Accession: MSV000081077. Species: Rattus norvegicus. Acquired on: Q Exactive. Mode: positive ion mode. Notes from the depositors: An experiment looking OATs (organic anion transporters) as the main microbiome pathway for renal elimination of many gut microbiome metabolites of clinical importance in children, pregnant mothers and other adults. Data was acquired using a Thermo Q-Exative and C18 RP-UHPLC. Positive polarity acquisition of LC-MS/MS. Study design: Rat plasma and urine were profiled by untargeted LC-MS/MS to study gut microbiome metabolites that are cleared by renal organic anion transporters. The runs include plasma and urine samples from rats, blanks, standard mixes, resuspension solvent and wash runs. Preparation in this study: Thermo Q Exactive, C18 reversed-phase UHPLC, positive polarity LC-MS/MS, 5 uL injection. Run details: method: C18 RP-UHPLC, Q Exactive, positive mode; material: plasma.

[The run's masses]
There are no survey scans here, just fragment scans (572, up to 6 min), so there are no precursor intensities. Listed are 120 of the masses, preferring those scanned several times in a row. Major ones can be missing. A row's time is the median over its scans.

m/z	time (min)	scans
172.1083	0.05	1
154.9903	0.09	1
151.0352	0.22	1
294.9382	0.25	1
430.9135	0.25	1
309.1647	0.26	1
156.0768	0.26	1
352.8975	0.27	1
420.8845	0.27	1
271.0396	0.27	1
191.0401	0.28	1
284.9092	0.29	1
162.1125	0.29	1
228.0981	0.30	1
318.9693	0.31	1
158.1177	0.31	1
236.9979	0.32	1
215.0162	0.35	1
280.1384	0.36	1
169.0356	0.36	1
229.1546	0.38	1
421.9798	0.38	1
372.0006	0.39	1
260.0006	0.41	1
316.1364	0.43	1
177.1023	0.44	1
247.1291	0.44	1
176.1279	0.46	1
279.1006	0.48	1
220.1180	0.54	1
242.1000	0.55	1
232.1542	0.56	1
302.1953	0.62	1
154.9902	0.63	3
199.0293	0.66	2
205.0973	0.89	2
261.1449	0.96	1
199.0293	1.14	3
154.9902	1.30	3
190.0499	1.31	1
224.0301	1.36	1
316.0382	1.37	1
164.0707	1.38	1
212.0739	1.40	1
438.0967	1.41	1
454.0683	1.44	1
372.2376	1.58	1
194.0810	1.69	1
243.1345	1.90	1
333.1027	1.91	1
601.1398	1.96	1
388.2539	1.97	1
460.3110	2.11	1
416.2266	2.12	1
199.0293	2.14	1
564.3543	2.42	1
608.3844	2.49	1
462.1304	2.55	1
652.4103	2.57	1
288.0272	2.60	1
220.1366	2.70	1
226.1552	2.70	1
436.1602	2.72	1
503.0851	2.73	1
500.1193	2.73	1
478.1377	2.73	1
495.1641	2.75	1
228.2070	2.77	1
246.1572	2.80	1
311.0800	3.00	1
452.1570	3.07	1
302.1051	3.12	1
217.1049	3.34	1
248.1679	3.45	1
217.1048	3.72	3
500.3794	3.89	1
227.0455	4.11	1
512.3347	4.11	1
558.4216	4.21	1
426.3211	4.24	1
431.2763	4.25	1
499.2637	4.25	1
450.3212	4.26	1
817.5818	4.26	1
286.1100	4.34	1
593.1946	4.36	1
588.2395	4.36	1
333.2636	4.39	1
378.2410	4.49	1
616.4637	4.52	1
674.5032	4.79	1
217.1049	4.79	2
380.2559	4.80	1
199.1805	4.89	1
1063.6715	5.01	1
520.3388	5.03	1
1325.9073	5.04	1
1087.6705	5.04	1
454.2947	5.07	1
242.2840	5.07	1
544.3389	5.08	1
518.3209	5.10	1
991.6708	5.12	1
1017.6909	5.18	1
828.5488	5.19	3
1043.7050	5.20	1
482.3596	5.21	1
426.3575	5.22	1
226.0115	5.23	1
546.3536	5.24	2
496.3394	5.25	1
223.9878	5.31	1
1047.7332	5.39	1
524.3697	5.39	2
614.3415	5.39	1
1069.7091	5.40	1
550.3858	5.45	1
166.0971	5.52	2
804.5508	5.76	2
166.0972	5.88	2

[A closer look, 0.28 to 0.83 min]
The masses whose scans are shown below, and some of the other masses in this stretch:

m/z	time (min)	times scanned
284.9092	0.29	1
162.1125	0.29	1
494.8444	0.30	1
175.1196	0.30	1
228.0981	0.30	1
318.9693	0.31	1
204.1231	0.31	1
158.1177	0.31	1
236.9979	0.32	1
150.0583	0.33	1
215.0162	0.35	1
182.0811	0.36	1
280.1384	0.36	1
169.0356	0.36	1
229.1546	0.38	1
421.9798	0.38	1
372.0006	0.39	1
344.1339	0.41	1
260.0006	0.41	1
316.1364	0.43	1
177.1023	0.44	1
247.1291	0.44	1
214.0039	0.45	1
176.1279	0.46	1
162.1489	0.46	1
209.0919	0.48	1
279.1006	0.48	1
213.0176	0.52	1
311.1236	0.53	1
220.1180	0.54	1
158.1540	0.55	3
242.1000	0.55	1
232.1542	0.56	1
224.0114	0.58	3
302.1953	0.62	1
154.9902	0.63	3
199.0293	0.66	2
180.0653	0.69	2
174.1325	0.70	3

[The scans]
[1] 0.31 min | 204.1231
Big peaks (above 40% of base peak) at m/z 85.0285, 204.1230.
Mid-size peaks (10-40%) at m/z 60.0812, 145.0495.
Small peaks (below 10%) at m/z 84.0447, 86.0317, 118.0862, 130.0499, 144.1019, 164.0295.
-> [M]+ of Acetylcarnitine (C9H18NO4); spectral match. CC(=O)OC(CC(=O)O)C[N+](C)(C)C In shorthand, CAR 2:0. Compound class: Lipids and lipid-like molecules / Fatty Acyls.
Annotated peaks:
  60.0812: C3H10N+ protonated trimethylamine
  85.0285: C4H5O2+ acylcarnitine marker
  144.1019: C7H14NO2+ loss of C2H4O2
  145.0495: C6H9O4+ from *CC(CC(=O)O)OC(C)=O
  204.1230: precursor

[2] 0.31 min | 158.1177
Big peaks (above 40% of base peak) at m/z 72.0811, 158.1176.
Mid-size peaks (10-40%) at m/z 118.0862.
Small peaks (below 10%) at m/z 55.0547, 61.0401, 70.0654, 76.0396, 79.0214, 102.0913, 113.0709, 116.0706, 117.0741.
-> Ion formula probably C8H16NO2+. Confidence 0.86.
Annotated peaks:
  70.0654: C4H8N+ loss of C4H8O2
  72.0811: C4H10N+ loss of C4H6O2
  102.0913: C5H12NO+ loss of C3H4O
  116.0706: C5H10NO2+ loss of C3H6
  118.0862: C5H12NO2+ loss of C3H4
  158.1176: precursor

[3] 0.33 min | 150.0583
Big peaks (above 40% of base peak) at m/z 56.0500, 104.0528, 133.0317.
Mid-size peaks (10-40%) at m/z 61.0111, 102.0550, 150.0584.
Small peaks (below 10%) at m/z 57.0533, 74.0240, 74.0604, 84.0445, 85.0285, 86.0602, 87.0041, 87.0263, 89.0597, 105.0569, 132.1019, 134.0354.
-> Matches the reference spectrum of Methionine. Formula C5H11NO2S, ion [M+H]+, structure CSCCC(N)C(=O)O.
Annotated peaks:
  56.0500: C3H6N+ loss of C2H6O2S
  61.0111: C2H5S+ loss of C3H7NO2
  74.0240: C2H4NO2+ loss of C3H8S
  74.0604: C3H8NO+ loss of C2H4OS
  84.0445: C4H6NO+
  85.0285: C4H5O2+
  87.0263: C4H7S+ loss of CH5NO2
  102.0550: C4H8NO2+ loss of CH4S
  104.0528: C4H10NS+ loss of CH2O2
  133.0317: C5H9O2S+ loss of NH3
  150.0584: precursor

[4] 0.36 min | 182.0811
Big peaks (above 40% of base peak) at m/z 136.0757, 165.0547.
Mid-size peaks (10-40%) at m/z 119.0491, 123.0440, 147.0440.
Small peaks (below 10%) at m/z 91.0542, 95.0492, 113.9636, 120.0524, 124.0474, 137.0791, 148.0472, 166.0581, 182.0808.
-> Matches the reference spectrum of Tyrosine. Formula C9H11NO3, ion [M+H]+, structure NC(Cc1ccc(O)cc1)C(=O)O. Compound class: Carboxylic acids and derivatives.
Annotated peaks:
  91.0542: C7H7+ loss of C2H5NO3
  95.0492: C6H7O+ loss of C3H5NO2
  119.0491: C8H7O+ loss of CH5NO2
  123.0440: C7H7O2+ loss of C2H5NO
  136.0757: C8H10NO+ loss of CH2O2
  147.0440: C9H7O2+ loss of H2O + NH3
  165.0547: C9H9O3+ loss of NH3
  182.0808: precursor

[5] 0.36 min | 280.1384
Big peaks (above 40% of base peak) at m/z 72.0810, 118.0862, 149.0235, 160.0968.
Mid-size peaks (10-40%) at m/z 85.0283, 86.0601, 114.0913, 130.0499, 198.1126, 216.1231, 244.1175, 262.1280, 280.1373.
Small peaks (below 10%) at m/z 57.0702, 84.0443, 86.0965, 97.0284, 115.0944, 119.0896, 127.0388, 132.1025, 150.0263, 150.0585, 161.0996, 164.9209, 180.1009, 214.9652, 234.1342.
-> Likely formula C11H21NO7 ([M+H]+, ion C11H22NO7+). Confidence 0.93. Likely class: Carboxylic acids and derivatives.
Structure candidates for C11H21NO7 [M+H]+, most likely first:
  CC(C)C(NC(C=O)C(O)C(O)C(O)CO)C(=O)O 0.14
  N-(1-deoxy-fructopyranos-1-yl)-valine betaine, CC(C)C(NCC1(O)OCC(O)C(O)C1O)C(=O)O 0.10
  CC(C)C(NCC(=O)C(O)C(O)C(O)CO)C(=O)O 0.07
  N-(1-Deoxy-1-fructosyl)valine, CC(C)C(NCC1(O)OC(CO)C(O)C1O)C(=O)O 0.05
  CC(C)C(NC1OC(CO)C(O)C(O)C1O)C(=O)O 0.04
  none of these 0.60
Annotated peaks:
  72.0810: C4H10N+
  84.0443: C4H6NO+
  85.0283: C4H5O2+
  86.0601: C4H8NO+
  114.0913: C6H12NO+
  118.0862: C5H12NO2+
  127.0388: C6H7O3+
  130.0499: C5H8NO3+
  149.0235: C8H5O3+
  160.0968: C7H14NO3+
  198.1126: C10H16NO3+
  216.1231: C10H18NO4+ loss of CH2O2 + H2O
  234.1342: C10H20NO5+ loss of CH2O2
  244.1175: C11H18NO5+ loss of 2 H2O
  262.1280: C11H20NO6+ loss of H2O
  280.1373: precursor

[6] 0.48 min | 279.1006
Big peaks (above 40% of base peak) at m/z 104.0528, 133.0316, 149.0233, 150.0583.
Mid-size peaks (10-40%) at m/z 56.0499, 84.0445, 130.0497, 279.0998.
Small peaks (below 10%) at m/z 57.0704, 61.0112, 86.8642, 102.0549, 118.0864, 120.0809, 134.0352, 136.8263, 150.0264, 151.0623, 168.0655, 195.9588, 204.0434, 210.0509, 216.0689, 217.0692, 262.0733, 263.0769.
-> [M+H]+ of C10H18N2O5S. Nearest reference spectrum gamma-Glutamylmethionine, CSCCC(NC(=O)CCC(N)C(=O)O)C(=O)O; the fit is partial, so an isomer is as likely. Belongs to Carboxylic acids and derivatives.
Annotated peaks:
  56.0499: C3H6N+
  61.0112: C2H5S+
  84.0445: C4H6NO+
  102.0549: C4H8NO2+
  104.0528: C4H10NS+
  130.0497: C5H8NO3+
  133.0316: C5H9O2S+
  150.0583: C5H12NO2S+
  168.0655: C8H10NO3+
  216.0689: C9H14NO3S+ loss of CH5NO2
  262.0733: C10H16NO5S+ loss of NH3
  279.0998: precursor

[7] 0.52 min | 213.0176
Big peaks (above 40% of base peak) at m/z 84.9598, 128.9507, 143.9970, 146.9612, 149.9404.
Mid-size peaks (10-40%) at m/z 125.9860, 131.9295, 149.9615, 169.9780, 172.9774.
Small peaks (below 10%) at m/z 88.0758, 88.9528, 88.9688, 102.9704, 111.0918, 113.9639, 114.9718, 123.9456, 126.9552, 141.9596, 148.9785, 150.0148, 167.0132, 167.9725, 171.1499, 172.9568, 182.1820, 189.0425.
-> Reads as inorganic or metal-containing ion. Confidence 0.80.

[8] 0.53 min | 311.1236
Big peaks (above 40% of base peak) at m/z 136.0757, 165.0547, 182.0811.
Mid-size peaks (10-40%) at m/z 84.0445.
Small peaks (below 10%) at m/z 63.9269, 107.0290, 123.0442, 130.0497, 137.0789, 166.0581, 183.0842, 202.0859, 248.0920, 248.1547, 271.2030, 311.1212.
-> Putatively Glutamyltyrosine (C14H18N2O6, [M+H]+): NC(CCC(O)=NC(Cc1ccc(O)cc1)C(=O)O)C(=O)O. Class: Organic acids and derivatives > Carboxylic acids and derivatives.
Annotated peaks:
  84.0445: C4H6NO+
  123.0442: C7H7O2+
  130.0497: C5H8NO3+
  136.0757: C8H10NO+ tyrosine immonium
  165.0547: C9H9O3+ from *C(Cc1ccc(O)cc1)C(=O)O
  182.0811: C9H12NO3+
  202.0859: C12H12NO2+
  248.0920: C13H14NO4+ loss of CH5NO2
  311.1212: precursor

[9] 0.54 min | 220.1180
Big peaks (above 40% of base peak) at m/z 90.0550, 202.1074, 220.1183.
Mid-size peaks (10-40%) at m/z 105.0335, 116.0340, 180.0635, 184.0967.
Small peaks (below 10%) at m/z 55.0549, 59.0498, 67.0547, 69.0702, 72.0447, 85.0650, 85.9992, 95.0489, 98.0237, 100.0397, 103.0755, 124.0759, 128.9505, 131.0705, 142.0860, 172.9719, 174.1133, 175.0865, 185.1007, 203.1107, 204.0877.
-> Formula C9H17NO5, ion [M+H]+. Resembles pantothenic acid (CC(C)(CO)C(O)C(=O)NCCC(=O)O) but not peak for peak; possibly an isomer.
Annotated peaks:
  59.0498: C3H7O+
  67.0547: C5H7+
  69.0702: C5H9+
  72.0447: C3H6NO+
  85.0650: C5H9O+
  90.0550: C3H8NO2+
  95.0489: C6H7O+
  98.0237: C4H4NO2+
  100.0397: C4H6NO2+
  103.0755: C5H11O2+
  116.0340: C4H6NO3+
  124.0759: C7H10NO+
  131.0705: C6H11O3+ loss of C3H7NO2
  142.0860: C7H12NO2+ loss of C2H6O3
  174.1133: C8H16NO3+ loss of CH2O2
  184.0967: C9H14NO3+ loss of 2 H2O
  202.1074: C9H16NO4+ loss of H2O
  220.1183: precursor

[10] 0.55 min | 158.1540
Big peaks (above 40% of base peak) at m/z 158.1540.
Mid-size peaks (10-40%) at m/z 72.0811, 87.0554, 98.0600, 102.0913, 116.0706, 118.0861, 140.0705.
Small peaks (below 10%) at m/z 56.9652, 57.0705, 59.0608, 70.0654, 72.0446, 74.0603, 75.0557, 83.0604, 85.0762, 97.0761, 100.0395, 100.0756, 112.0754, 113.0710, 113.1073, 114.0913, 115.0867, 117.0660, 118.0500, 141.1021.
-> Likely formula C9H19NO ([M+H]+, ion C9H20NO+).

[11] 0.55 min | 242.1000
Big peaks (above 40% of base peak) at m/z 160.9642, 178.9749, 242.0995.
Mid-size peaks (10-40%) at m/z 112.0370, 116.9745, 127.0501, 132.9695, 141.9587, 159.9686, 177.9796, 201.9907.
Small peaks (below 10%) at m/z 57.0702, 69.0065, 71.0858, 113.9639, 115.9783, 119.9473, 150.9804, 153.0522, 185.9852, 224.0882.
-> Elutes with scan 9, and together they fit one molecule, C9H17NO5, as [M+H]+ there and [M+Na]+ here. So this ion is probably C9H17NNaO5+.

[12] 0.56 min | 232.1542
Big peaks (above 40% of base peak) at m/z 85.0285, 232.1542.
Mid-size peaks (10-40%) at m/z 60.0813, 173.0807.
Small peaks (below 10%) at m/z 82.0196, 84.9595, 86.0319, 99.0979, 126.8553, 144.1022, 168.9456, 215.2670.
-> acylcarnitine; CAR 4:0; C11H21NO4; [M+H]+. The spectrum gives chain length, not branching or attachment site.
Annotated peaks:
  60.0813: C3H10N+
  85.0285: C4H5O2+
  173.0807: C8H13O4+ loss of C3H9N
  232.1542: precursor

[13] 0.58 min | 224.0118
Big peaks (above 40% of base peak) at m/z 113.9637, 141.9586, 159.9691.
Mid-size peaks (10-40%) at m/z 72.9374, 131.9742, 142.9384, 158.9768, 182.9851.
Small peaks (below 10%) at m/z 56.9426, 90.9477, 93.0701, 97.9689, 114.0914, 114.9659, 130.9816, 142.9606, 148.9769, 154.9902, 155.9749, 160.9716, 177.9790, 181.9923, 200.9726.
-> Reads as inorganic or metal-containing ion. Confidence 0.80.

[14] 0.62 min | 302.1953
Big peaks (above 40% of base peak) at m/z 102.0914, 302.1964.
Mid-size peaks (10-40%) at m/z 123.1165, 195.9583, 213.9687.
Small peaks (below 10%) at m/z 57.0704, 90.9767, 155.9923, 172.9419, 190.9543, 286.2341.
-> Ion formula probably C15H28NO5+. Confidence 0.57.
Annotated peaks:
  57.0704: C4H9+
  102.0914: C5H12NO+
  123.1165: C9H15+
  302.1964: precursor

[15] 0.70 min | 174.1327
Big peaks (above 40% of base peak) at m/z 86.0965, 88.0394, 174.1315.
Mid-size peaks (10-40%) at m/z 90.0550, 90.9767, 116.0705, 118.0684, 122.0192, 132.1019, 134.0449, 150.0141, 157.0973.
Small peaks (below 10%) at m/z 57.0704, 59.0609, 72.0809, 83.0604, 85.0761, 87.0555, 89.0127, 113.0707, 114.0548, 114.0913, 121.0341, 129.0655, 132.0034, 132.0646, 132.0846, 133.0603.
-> Low-mass fragments fit 113.0707 C5H9N2O+, 86.0965 C5H12N+, 72.0809 C4H10N+, 57.0704 C4H9+. Often a marker: 86.0965 (leucine or isoleucine immonium); isomers are possible. Formula: undetermined. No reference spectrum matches.

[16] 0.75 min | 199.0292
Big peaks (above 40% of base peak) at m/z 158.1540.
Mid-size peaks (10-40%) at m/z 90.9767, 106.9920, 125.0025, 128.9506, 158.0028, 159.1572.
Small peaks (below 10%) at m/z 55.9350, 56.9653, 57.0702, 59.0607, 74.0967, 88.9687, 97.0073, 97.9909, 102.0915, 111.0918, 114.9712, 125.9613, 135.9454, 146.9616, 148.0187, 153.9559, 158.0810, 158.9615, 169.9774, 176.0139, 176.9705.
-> Likely iron adduct ion: FeC7H13NO2+. Confidence 0.97.

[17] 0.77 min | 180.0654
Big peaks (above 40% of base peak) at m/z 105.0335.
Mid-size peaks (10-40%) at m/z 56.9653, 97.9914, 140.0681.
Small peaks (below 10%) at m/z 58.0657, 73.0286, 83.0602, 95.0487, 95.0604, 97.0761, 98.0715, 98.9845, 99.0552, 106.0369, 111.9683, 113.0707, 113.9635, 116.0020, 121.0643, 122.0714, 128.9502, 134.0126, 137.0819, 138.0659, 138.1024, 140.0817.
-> The ion is C9H10NO3+. Confidence 1.00. Likely class: Benzene and substituted derivatives.
Annotated peaks:
  105.0335: C7H5O+ loss of C2H5NO2

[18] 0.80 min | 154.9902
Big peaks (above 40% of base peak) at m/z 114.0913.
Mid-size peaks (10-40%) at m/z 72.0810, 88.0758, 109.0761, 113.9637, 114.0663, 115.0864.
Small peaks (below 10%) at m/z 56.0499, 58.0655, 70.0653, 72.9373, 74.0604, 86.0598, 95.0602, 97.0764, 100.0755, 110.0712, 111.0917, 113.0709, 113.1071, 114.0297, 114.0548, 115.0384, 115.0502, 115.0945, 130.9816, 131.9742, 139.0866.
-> Likely iron adduct ion: FeC4H7N2O+. A better scan would help confirm this. Confidence 0.90.

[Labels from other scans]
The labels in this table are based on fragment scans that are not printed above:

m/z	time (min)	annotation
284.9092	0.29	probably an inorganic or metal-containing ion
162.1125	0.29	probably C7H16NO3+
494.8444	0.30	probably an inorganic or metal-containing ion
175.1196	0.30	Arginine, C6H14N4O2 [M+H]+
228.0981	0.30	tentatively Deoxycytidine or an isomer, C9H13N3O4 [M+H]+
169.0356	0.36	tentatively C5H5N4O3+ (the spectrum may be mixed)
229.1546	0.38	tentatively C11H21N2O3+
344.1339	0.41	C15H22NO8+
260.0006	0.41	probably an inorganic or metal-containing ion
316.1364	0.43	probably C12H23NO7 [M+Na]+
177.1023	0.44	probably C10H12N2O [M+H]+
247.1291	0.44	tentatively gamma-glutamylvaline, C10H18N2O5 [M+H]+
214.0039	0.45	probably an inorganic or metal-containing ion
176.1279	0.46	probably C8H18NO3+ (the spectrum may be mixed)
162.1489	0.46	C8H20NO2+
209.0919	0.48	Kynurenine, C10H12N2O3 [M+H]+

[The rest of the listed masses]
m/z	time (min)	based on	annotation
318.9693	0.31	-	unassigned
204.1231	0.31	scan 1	putatively Acetylcarnitine, C9H18NO4 [M]+
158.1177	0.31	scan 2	tentatively C8H16NO2+
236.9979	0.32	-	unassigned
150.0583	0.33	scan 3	putatively Methionine, C5H11NO2S [M+H]+
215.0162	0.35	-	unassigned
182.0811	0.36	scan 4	putatively Tyrosine, C9H11NO3 [M+H]+
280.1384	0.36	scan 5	probably C11H21NO7 [M+H]+
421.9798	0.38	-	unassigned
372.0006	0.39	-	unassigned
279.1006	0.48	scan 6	tentatively gamma-Glutamylmethionine or an isomer, C10H18N2O5S [M+H]+
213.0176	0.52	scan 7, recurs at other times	probably an inorganic or metal-containing ion (perhaps background, or a peak's tail)
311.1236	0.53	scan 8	putatively Glutamyltyrosine, C14H18N2O6 [M+H]+
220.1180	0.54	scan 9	tentatively pantothenic acid or an isomer, C9H17NO5 [M+H]+
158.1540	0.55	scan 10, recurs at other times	probably C9H19NO [M+H]+ (perhaps background, or a peak's tail)
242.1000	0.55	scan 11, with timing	probably [M+Na]+ of the molecule that gives 220.1180 (tentatively pantothenic acid or an isomer)
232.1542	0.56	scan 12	CAR 4:0, C11H21NO4 [M+H]+
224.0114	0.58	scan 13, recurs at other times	probably an inorganic or metal-containing ion (perhaps background, or a peak's tail)
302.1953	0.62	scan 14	tentatively C15H28NO5+
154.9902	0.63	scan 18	probably an iron adduct ion
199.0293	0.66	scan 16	probably an iron adduct ion
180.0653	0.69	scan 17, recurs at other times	C9H10NO3+ (perhaps background, or a peak's tail)
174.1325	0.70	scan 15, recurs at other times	unassigned (perhaps background, or a peak's tail)

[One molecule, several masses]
- At 0.54 min, 2 masses probably come from one molecule, tentatively pantothenic acid or an isomer (C9H17NO5): 220.1180 [M+H]+ and 242.1000 [M+Na]+.